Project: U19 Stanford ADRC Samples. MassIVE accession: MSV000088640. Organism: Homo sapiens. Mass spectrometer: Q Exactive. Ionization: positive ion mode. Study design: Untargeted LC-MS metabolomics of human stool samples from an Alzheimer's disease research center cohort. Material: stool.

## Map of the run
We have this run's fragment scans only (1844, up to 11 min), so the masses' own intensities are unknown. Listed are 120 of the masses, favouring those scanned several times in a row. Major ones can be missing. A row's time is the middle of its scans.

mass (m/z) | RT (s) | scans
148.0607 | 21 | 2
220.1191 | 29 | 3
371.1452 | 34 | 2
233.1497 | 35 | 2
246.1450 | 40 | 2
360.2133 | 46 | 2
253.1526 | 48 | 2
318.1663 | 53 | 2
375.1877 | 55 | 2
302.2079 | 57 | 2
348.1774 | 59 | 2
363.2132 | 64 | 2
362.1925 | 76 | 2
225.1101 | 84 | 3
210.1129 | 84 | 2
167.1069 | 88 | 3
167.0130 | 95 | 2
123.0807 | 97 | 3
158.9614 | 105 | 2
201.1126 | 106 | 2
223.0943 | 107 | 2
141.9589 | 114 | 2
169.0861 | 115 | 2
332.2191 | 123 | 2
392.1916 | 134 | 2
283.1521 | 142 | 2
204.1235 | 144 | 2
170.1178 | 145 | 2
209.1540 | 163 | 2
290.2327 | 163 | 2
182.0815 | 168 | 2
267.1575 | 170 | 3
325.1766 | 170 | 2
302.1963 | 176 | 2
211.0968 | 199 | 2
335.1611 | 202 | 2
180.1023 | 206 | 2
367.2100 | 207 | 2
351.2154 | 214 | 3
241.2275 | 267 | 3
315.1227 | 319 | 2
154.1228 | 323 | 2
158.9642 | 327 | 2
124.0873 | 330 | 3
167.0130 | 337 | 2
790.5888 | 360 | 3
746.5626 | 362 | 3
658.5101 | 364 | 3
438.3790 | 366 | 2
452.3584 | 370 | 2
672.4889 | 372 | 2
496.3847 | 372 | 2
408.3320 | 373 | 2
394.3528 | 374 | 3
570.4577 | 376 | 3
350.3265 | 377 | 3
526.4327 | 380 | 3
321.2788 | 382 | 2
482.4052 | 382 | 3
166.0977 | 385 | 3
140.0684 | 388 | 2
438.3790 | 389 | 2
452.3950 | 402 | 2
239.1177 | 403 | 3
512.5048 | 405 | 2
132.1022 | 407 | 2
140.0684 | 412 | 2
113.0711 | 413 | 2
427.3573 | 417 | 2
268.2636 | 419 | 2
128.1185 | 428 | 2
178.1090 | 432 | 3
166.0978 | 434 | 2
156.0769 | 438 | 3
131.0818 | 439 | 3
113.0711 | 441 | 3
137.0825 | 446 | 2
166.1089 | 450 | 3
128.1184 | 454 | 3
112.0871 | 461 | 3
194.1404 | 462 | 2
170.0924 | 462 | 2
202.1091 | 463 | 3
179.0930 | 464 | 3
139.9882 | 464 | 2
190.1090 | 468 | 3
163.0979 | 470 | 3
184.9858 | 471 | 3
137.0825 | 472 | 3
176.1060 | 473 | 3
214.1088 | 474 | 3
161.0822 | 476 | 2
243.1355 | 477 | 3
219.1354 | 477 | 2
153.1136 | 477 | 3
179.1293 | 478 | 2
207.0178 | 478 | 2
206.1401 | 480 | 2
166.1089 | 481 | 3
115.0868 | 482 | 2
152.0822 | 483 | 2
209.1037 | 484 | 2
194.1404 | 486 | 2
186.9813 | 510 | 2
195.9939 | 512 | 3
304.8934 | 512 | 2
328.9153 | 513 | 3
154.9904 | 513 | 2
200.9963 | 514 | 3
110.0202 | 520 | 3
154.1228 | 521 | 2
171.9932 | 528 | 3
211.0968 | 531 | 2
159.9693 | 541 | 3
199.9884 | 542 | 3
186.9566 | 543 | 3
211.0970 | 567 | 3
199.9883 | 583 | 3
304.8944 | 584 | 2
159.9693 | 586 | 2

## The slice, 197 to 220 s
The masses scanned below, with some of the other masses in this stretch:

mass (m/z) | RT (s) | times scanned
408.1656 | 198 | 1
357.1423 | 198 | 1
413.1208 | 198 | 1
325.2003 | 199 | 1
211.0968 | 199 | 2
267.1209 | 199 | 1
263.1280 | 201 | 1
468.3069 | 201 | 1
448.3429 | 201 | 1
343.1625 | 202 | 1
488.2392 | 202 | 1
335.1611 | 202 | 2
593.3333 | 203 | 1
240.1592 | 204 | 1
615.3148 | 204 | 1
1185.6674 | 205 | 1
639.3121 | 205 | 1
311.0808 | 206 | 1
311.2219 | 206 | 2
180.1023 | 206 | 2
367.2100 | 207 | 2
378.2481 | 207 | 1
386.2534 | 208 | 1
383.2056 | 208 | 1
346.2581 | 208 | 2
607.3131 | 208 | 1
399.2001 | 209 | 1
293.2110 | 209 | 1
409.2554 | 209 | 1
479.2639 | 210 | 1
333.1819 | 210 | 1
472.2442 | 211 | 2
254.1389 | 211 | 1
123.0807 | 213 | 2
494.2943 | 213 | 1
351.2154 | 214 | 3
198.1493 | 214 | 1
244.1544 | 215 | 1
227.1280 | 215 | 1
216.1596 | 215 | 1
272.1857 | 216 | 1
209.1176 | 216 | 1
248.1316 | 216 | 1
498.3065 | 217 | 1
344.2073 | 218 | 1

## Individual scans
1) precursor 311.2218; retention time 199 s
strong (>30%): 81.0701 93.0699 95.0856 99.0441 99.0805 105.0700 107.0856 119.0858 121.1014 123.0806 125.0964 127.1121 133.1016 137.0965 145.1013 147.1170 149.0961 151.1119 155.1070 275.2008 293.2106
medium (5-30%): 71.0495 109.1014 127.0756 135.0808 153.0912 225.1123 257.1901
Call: The ion is C18H31O4+. (p = 1.00).
Peaks:
71.0495 = C4H7O+
81.0701 = C6H9+
93.0699 = C7H9+
95.0856 = C7H11+
99.0441 = C5H7O2+
99.0805 = C6H11O+
105.0700 = C8H9+
107.0856 = C8H11+
109.1014 = C8H13+
119.0858 = C9H11+ loss of C9H20O4
121.1014 = C9H13+ loss of C9H18O4
123.0806 = C8H11O+ loss of C10H20O3
125.0964 = C8H13O+ loss of C10H18O3
127.0756 = C7H11O2+ loss of C11H20O2
127.1121 = C8H15O+ loss of C10H16O3
133.1016 = C10H13+ loss of C8H18O4
135.0808 = C9H11O+ loss of C9H20O3
137.0965 = C9H13O+ loss of C9H18O3
145.1013 = C11H13+
147.1170 = C11H15+ loss of C7H16O4
149.0961 = C10H13O+ loss of C8H18O3
151.1119 = C10H15O+ loss of C8H16O3
153.0912 = C9H13O2+ loss of C9H18O2
155.1070 = C9H15O2+ loss of C9H16O2
225.1123 = C12H17O4+ loss of C6H14
257.1901 = C18H25O+ loss of 3 H2O
275.2008 = C18H27O2+ loss of 2 H2O
293.2106 = C18H29O3+ loss of H2O

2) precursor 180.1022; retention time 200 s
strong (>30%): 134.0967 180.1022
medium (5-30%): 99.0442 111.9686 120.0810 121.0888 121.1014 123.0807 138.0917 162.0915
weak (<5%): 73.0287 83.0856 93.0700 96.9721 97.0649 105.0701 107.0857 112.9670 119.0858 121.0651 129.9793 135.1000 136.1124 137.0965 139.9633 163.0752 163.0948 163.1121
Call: The ion is C10H14NO2+. (p = 1.00).
Peaks:
73.0287 = C3H5O2+ loss of C7H9N
83.0856 = C6H11+ loss of C4H3NO2
93.0700 = C7H9+ loss of C3H5NO2
97.0649 = C6H9O+ loss of C4H5NO
99.0442 = C5H7O2+ loss of C5H7N
105.0701 = C8H9+ loss of C2H5NO2
107.0857 = C8H11+ loss of C2H3NO2
119.0858 = C9H11+ loss of CH3NO2
120.0810 = C8H10N+ loss of C2H4O2
121.0651 = C8H9O+ loss of C2H5NO
121.0888 = C8H11N+•
121.1014 = C9H13+ loss of CHNO2
123.0807 = C8H11O+ loss of C2H3NO
134.0967 = C9H12N+ loss of CH2O2
136.1124 = C9H14N+ loss of CO2
137.0965 = C9H13O+ loss of HNCO
138.0917 = C8H12NO+ loss of C2H2O
162.0915 = C10H12NO+ loss of H2O
163.0752 = C10H11O2+ loss of NH3
180.1022 = C10H14NO2+ (precursor)

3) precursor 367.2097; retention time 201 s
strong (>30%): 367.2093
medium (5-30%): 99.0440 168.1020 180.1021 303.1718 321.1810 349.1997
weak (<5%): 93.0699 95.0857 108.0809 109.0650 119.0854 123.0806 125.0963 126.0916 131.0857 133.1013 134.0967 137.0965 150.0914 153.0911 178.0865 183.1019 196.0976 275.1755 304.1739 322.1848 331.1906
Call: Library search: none. No formula scored well. Precursor loses H2O to 349.1997. Fragments with one fitting formula: 150.0914 C9H12NO+, 137.0965 C9H13O+, 134.0967 C9H12N+, 133.1013 C10H13+, 131.0857 C10H11+, 126.0916 C7H12NO+, 125.0963 C8H13O+, 123.0806 C8H11O+, 119.0854 C9H11+, 109.0650 C7H9O+, 108.0809 C7H10N+, 99.0440 C5H7O2+, 95.0857 C7H11+, 93.0699 C7H9+.

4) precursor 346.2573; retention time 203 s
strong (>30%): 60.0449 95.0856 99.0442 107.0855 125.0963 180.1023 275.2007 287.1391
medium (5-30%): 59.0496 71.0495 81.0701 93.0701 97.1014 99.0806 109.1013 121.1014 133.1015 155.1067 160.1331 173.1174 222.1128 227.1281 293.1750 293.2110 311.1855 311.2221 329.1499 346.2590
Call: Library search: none. No formula scored well. Fragments with one fitting formula: 173.1174 C9H17O3+, 160.1331 C8H18NO2+, 155.1067 C9H15O2+, 133.1015 C10H13+, 125.0963 C8H13O+, 121.1014 C9H13+, 109.1013 C8H13+, 107.0855 C8H11+, 99.0806 C6H11O+, 99.0442 C5H7O2+, 97.1014 C7H13+, 95.0856 C7H11+, 93.0701 C7H9+, 81.0701 C6H9+, 71.0495 C4H7O+, 60.0449 C2H6NO+, 59.0496 C3H7O+.

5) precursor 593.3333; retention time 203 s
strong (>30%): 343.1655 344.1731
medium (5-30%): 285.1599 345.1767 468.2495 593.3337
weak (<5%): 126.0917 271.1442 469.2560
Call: Likely formula C33H44N4O6 ([M+H]+, ion C33H45N4O6+). (p = 0.74).
Chance of each structure for C33H44N4O6 [M+H]+:
CCC1=C(C)C(Cc2[nH]c(C=C3N=C(CC4NC(=O)C(C)C4CC)C(C)=C3CCC(=O)O)c(CCC(=O)O)c2C)NC1=O (in silico): 0.16
none of these: 0.84
Peaks:
285.1599 = C17H21N2O2+
343.1655 = C19H23N2O4+
344.1731 = C19H24N2O4+•
468.2495 = C26H34N3O5+ loss of C7H11NO
593.3337 = C33H45N4O6+ (precursor)

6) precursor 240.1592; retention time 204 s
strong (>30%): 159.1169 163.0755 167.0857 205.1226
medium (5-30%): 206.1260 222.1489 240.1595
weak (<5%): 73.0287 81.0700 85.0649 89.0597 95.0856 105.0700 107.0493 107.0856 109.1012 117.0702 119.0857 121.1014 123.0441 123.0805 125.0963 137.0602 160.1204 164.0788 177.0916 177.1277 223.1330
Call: Likely 2-Hydroxyibuprofen, CC(C(=O)O)c1ccc(CC(C)(C)O)cc1 (C13H18O3, [M+NH4]+). (p = 0.80).
Chance of each structure for C13H18O3 [M+NH4]+:
2-Hydroxyibuprofen, CC(C(=O)O)c1ccc(CC(C)(C)O)cc1: 0.80
1-Hydroxyibuprofen, CC(C(=O)O)c1ccc(C(O)C(C)C)cc1: 0.03
none of these: 0.17
Peaks:
107.0493 = C7H7O+ loss of C6H15NO2
159.1169 = C12H15+
163.0755 = C10H11O2+
177.0916 = C11H13O2+
205.1226 = C13H17O2+ loss of H2O + NH3
222.1489 = C13H20NO2+ loss of H2O
240.1595 = C13H22NO3+ (precursor)

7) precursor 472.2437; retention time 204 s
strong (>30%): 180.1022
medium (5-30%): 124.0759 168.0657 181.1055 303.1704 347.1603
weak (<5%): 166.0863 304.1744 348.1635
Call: Likely formula C25H33N3O6 ([M+H]+, ion C25H34N3O6+). A better scan would help confirm this. (p = 0.76).
Peaks:
124.0759 = C7H10NO+
168.0657 = C8H10NO3+
180.1022 = C10H14NO2+
303.1704 = C17H23N2O3+ loss of C8H11NO3
347.1603 = C18H23N2O5+ loss of C7H11NO

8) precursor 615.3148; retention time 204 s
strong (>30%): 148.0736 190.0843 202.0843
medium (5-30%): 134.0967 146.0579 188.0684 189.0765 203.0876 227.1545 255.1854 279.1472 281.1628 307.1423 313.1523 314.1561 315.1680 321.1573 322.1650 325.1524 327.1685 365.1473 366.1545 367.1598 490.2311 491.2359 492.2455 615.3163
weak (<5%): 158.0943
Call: Comes out with scan 5, and together they fit one molecule, C33H44N4O6, as [M+H]+ there and [M+Na]+ here. Tentatively Urobilinogen, CCC1=C(C)C(Cc2[nH]c(Cc3[nH]c(CC4NC(=O)C(C)=C4CC)c(C)c3CCC(=O)O)c(CCC(=O)O)c2C)NC1=O (C33H44N4O6, [M+Na]+). (p = 0.63).
Chance of each structure for C33H44N4O6 [M+Na]+:
Urobilinogen, CCC1=C(C)C(Cc2[nH]c(Cc3[nH]c(CC4NC(=O)C(C)=C4CC)c(C)c3CCC(=O)O)c(CCC(=O)O)c2C)NC1=O: 0.63
CCC1=C(C)C(Cc2[nH]c(Cc3[nH]c(CC4NC(=O)C(CC)=C4C)c(C)c3CCC(=O)O)c(CCC(=O)O)c2C)NC1=O: 0.04
none of these: 0.33
Peaks:
134.0967 = C9H12N+
146.0579 = C7H9NNaO+
148.0736 = C7H11NNaO+
158.0943 = C9H13NNa+
188.0684 = C9H11NNaO2+
190.0843 = C9H13NNaO2+
202.0843 = C10H13NNaO2+
227.1545 = C15H19N2+
255.1854 = C17H23N2+
279.1472 = C16H20N2NaO+
281.1628 = C16H22N2NaO+
307.1423 = C17H20N2NaO2+
322.1650 = C17H24NO5+
327.1685 = C17H24N2NaO3+
490.2311 = C26H33N3NaO5+ loss of C7H11NO
615.3163 = C33H44N4NaO6+ (precursor)

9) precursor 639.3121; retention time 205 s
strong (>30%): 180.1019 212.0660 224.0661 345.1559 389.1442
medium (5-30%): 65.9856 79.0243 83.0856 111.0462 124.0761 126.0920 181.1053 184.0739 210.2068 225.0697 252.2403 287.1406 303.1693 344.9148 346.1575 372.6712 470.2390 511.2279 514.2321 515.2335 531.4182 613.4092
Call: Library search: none. No formula scored well. Fragments with one fitting formula: 126.0920 C7H12NO+, 124.0761 C7H10NO+, 83.0856 C6H11+.

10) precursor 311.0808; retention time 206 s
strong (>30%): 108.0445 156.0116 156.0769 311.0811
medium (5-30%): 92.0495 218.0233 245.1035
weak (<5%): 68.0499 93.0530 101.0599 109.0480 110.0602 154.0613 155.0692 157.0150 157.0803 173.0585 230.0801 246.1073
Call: C12H14N4O4S, seen as [M+H]+. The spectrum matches Sulfadimethoxine, COc1cc(NS(=O)(=O)c2ccc(N)cc2)nc(OC)n1 (MSI level 2). Ambiguous: Sulfadoxine (COc1ncnc(NS(=O)(=O)c2ccc(N)cc2)c1OC) fits too.
Peaks:
92.0495 = C6H6N+
108.0445 = C6H6NO+
110.0602 = C6H8NO+
154.0613 = C6H8N3O2+ loss of C6H7NO2S
156.0116 = C6H6NO2S+ loss of C6H9N3O2
156.0769 = C6H10N3O2+ loss of C6H5NO2S
218.0233 = C6H8N3O4S+ loss of C6H7N
245.1035 = C12H13N4O2+ loss of H2O2S
311.0811 = C12H15N4O4S+ (precursor)

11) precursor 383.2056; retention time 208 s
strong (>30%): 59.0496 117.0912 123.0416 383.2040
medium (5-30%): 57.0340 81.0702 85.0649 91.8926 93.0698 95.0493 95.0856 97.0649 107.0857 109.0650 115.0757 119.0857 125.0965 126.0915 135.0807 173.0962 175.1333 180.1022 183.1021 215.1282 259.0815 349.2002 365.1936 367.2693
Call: Likely formula C18H32O7 ([M+Na]+, ion C18H32NaO7+). This ion alone may not settle the call. (p = 0.75).
Peaks:
57.0340 = C3H5O+
59.0496 = C3H7O+
81.0702 = C6H9+
85.0649 = C5H9O+
93.0698 = C7H9+
95.0493 = C6H7O+
95.0856 = C7H11+
97.0649 = C6H9O+
107.0857 = C8H11+
109.0650 = C7H9O+
115.0757 = C6H11O2+
117.0912 = C6H13O2+
119.0857 = C9H11+
123.0416 = C5H8NaO2+
125.0965 = C8H13O+
135.0807 = C9H11O+
173.0962 = C12H13O+
175.1333 = C9H19O3+
183.1021 = C10H15O3+
215.1282 = C11H19O4+ loss of C7H13NaO3
365.1936 = C18H30NaO6+ loss of H2O
383.2040 = C18H32NaO7+ (precursor)

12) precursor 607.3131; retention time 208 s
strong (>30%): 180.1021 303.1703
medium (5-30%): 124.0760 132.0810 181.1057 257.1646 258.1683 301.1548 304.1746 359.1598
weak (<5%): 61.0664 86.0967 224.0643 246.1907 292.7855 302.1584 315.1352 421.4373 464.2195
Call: Likely formula C33H42N4O7 ([M+H]+, ion C33H43N4O7+). (p = 0.85). Likely class: Tetrapyrroles and derivatives.
Peaks:
86.0967 = C5H12N+
124.0760 = C7H10NO+
132.0810 = C9H10N+
180.1021 = C10H14NO2+
257.1646 = C16H21N2O+
301.1548 = C17H21N2O3+
303.1703 = C17H23N2O3+
315.1352 = C17H19N2O4+
359.1598 = C19H23N2O5+
464.2195 = C26H30N3O5+ loss of C7H13NO2

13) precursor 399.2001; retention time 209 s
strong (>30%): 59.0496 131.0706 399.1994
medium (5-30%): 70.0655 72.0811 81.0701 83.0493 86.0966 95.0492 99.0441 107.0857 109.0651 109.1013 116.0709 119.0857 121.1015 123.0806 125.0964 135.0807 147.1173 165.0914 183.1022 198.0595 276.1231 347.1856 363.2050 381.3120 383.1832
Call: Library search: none. No formula scored well. Fragments with one fitting formula: 147.1173 C11H15+, 135.0807 C9H11O+, 131.0706 C6H11O3+, 125.0964 C8H13O+, 123.0806 C8H11O+, 121.1015 C9H13+, 119.0857 C9H11+, 116.0709 C5H10NO2+, 109.1013 C8H13+, 109.0651 C7H9O+, 107.0857 C8H11+, 99.0441 C5H7O2+, 95.0492 C6H7O+, 86.0966 C5H12N+, 83.0493 C5H7O+, 81.0701 C6H9+, 72.0811 C4H10N+, 70.0655 C4H8N+, 59.0496 C3H7O+.

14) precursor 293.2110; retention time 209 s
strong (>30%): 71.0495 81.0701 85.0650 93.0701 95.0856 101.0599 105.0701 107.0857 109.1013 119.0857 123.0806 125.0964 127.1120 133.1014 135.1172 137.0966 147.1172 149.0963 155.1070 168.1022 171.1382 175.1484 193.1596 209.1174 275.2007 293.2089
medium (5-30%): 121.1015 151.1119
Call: The ion is C18H29O3+. (p = 1.00).
Peaks:
71.0495 = C4H7O+
81.0701 = C6H9+
85.0650 = C5H9O+
93.0701 = C7H9+
95.0856 = C7H11+ loss of C11H18O3
101.0599 = C5H9O2+ loss of C13H20O
105.0701 = C8H9+ loss of C10H20O3
107.0857 = C8H11+ loss of C10H18O3
109.1013 = C8H13+ loss of C10H16O3
119.0857 = C9H11+ loss of C9H18O3
121.1015 = C9H13+ loss of C9H16O3
123.0806 = C8H11O+ loss of C10H18O2
125.0964 = C8H13O+ loss of C10H16O2
127.1120 = C8H15O+ loss of C10H14O2
133.1014 = C10H13+ loss of C8H16O3
135.1172 = C10H15+ loss of C8H14O3
137.0966 = C9H13O+ loss of C9H16O2
147.1172 = C11H15+ loss of C7H14O3
149.0963 = C10H13O+ loss of C8H16O2
151.1119 = C10H15O+ loss of C8H14O2
155.1070 = C9H15O2+ loss of C9H14O
171.1382 = C10H19O2+ loss of C8H10O
175.1484 = C13H19+ loss of C5H10O3
193.1596 = C13H21O+ loss of C5H8O2
209.1174 = C12H17O3+ loss of C6H12
275.2007 = C18H27O2+ loss of H2O
293.2089 = C18H29O3+ (precursor)

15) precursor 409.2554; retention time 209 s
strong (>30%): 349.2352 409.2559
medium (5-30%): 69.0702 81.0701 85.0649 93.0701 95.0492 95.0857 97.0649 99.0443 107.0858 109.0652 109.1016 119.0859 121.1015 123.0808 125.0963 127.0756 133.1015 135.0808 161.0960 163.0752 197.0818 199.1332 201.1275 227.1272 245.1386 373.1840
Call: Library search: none. Formula candidates: C18H37N2O8+, score 0.21. Precursor loses C2H4O2 to 349.2352. Fragments with one fitting formula: 135.0808 C9H11O+, 133.1015 C10H13+, 127.0756 C7H11O2+, 125.0963 C8H13O+, 123.0808 C8H11O+, 121.1015 C9H13+, 119.0859 C9H11+, 109.1016 C8H13+, 109.0652 C7H9O+, 107.0858 C8H11+, 99.0443 C5H7O2+, 97.0649 C6H9O+, 95.0857 C7H11+, 95.0492 C6H7O+, 93.0701 C7H9+, 85.0649 C5H9O+, 81.0701 C6H9+, 69.0702 C5H9+.

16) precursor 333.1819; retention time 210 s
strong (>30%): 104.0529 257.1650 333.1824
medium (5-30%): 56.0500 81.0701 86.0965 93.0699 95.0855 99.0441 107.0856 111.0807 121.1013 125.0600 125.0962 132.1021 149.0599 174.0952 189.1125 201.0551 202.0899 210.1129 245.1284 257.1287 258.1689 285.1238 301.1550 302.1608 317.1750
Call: Likely formula C18H24N2O4 ([M+H]+, ion C18H25N2O4+). A better scan would help confirm this. (p = 0.85).
Peaks:
56.0500 = C3H6N+
81.0701 = C6H9+
86.0965 = C5H12N+
93.0699 = C7H9+
95.0855 = C7H11+
99.0441 = C5H7O2+
107.0856 = C8H11+
111.0807 = C7H11O+
121.1013 = C9H13+
125.0600 = C7H9O2+
125.0962 = C8H13O+
132.1021 = C6H14NO2+
149.0599 = C9H9O2+ loss of C9H16N2O2
189.1125 = C9H17O4+ loss of C9H8N2
201.0551 = C12H9O3+ loss of C6H16N2O
210.1129 = C11H16NO3+ loss of C7H9NO
245.1284 = C14H17N2O2+ loss of C4H8O2
257.1287 = C15H17N2O2+ loss of C3H8O2
257.1650 = C16H21N2O+ loss of C2H4O3
285.1238 = C16H17N2O3+
301.1550 = C17H21N2O3+ loss of CH4O
333.1824 = C18H25N2O4+ (precursor)

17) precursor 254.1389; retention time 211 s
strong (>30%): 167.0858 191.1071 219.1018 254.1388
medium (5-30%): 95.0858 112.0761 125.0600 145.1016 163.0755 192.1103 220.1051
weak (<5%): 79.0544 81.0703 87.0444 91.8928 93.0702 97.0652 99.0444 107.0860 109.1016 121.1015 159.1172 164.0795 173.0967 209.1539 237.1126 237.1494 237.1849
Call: Likely Ibuprofen carboxy acid, CC(Cc1ccc(C(C)C(=O)O)cc1)C(=O)O (C13H16O4, [M+NH4]+). (p = 0.89). Likely class: Phenylpropanoic acids.
Chance of each structure for C13H16O4 [M+NH4]+:
Ibuprofen carboxy acid, CC(Cc1ccc(C(C)C(=O)O)cc1)C(=O)O: 0.89
none of these: 0.11
Peaks:
95.0858 = C7H11+ loss of C6H9NO4
107.0860 = C8H11+ loss of C5H9NO4
125.0600 = C7H9O2+ loss of C6H11NO2
145.1016 = C11H13+ loss of C2H7NO4
163.0755 = C10H11O2+ loss of C3H9NO2
173.0967 = C12H13O+
191.1071 = C12H15O2+ loss of CH5NO2
219.1018 = C13H15O3+ loss of H2O + NH3
254.1388 = C13H20NO4+ (precursor)

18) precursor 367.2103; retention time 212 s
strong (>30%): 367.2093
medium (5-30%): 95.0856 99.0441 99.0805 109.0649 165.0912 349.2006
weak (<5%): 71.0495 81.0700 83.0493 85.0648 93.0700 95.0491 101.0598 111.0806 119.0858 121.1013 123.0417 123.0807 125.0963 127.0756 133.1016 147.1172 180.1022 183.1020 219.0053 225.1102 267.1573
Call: Best ion formula, uncertain: C18H32NaO6+. (p = 0.64).
Peaks:
71.0495 = C4H7O+
81.0700 = C6H9+
83.0493 = C5H7O+
85.0648 = C5H9O+
93.0700 = C7H9+
95.0491 = C6H7O+
95.0856 = C7H11+
99.0441 = C5H7O2+
99.0805 = C6H11O+
101.0598 = C5H9O2+
109.0649 = C7H9O+
111.0806 = C7H11O+
119.0858 = C9H11+
121.1013 = C9H13+
123.0417 = C5H8NaO2+
123.0807 = C8H11O+
125.0963 = C8H13O+
127.0756 = C7H11O2+
133.1016 = C10H13+
147.1172 = C11H15+
165.0912 = C10H13O2+
183.1020 = C10H15O3+ loss of C8H17NaO3
225.1102 = C10H18NaO4+ loss of C8H14O2
267.1573 = C13H24NaO4+ loss of C5H8O2
367.2093 = C18H32NaO6+ (precursor)

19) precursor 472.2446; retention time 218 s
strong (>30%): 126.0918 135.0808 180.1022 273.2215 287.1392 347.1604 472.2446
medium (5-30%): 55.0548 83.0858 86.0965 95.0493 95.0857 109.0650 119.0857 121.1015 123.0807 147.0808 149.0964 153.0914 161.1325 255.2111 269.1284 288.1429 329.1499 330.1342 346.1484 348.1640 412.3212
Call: Best ion formula, uncertain: C25H34N3O6+. (p = 0.59).
Peaks:
55.0548 = C4H7+
83.0858 = C6H11+
86.0965 = C5H12N+
95.0493 = C6H7O+
95.0857 = C7H11+
109.0650 = C7H9O+
119.0857 = C9H11+
121.1015 = C9H13+
123.0807 = C8H11O+
126.0918 = C7H12NO+
135.0808 = C9H11O+
147.0808 = C10H11O+
149.0964 = C10H13O+
153.0914 = C9H13O2+
161.1325 = C12H17+
180.1022 = C10H14NO2+
255.2111 = C19H27+
269.1284 = C16H17N2O2+
273.2215 = C19H29O+ loss of C6H5N3O5
287.1392 = C16H19N2O3+ loss of C9H15NO3
329.1499 = C18H21N2O4+ loss of C7H13NO2
330.1342 = C18H20NO5+ loss of C7H14N2O
347.1604 = C18H23N2O5+ loss of C7H11NO
472.2446 = C25H34N3O6+ (precursor)

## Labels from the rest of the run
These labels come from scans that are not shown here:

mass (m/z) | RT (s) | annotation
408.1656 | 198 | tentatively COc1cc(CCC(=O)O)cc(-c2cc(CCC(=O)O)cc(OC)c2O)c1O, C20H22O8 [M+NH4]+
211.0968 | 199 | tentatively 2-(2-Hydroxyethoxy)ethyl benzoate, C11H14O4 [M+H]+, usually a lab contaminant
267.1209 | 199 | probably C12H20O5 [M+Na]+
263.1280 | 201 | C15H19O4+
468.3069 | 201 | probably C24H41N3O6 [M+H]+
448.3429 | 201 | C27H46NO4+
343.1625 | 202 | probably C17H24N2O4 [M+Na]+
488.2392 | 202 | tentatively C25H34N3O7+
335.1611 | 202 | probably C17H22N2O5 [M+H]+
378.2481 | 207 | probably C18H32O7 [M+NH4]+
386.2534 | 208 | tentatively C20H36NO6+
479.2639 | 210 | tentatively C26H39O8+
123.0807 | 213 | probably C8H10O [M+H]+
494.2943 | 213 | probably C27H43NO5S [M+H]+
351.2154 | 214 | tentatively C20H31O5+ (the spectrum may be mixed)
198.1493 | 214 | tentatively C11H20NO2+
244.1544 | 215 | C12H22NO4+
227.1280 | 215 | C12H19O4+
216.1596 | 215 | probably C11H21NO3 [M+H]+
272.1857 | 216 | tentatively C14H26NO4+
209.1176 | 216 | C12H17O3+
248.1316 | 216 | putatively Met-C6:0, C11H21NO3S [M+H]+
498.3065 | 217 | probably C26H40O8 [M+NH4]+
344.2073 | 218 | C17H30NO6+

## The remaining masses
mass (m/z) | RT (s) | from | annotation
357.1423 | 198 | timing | probably [M+Na]+ of the molecule that gives 335.1611 (C17H22N2O5)
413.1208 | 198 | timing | probably [M+Na]+ of the molecule that gives 408.1656 (C20H22O8)
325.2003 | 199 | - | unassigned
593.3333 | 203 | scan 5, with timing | probably [M+H]+ of the molecule that gives 615.3148 (tentatively Urobilinogen)
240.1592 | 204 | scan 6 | likely 2-Hydroxyibuprofen, C13H18O3 [M+NH4]+
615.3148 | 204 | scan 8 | tentatively Urobilinogen, C33H44N4O6 [M+Na]+
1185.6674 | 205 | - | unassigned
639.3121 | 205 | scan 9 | unassigned
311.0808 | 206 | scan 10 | putatively Sulfadimethoxine or an isomer, C12H14N4O4S [M+H]+, often an added standard
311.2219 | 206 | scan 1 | C18H31O4+
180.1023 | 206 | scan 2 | C10H14NO2+
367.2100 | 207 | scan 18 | tentatively C18H32NaO6+
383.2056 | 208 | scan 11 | probably C18H32O7 [M+Na]+
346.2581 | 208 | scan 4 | unassigned
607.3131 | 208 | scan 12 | probably C33H42N4O7 [M+H]+
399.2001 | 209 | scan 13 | unassigned
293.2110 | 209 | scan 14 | C18H29O3+
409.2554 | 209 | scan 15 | unassigned
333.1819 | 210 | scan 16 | probably C18H24N2O4 [M+H]+
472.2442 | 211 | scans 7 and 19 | probably C25H33N3O6 [M+H]+
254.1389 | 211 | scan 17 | likely Ibuprofen carboxy acid, C13H16O4 [M+NH4]+

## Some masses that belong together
- At 198 s, 2 masses probably come from one molecule, tentatively COc1cc(CCC(=O)O)cc(-c2cc(CCC(=O)O)cc(OC)c2O)c1O (C20H22O8): 408.1656 [M+NH4]+ and 413.1208 [M+Na]+.
- At 202 s, 2 masses probably come from one molecule, C17H22N2O5: 335.1611 [M+H]+ and 357.1423 [M+Na]+.
- At 204 s, 2 masses probably come from one molecule, tentatively Urobilinogen (C33H44N4O6): 615.3148 [M+Na]+ and 593.3333 [M+H]+.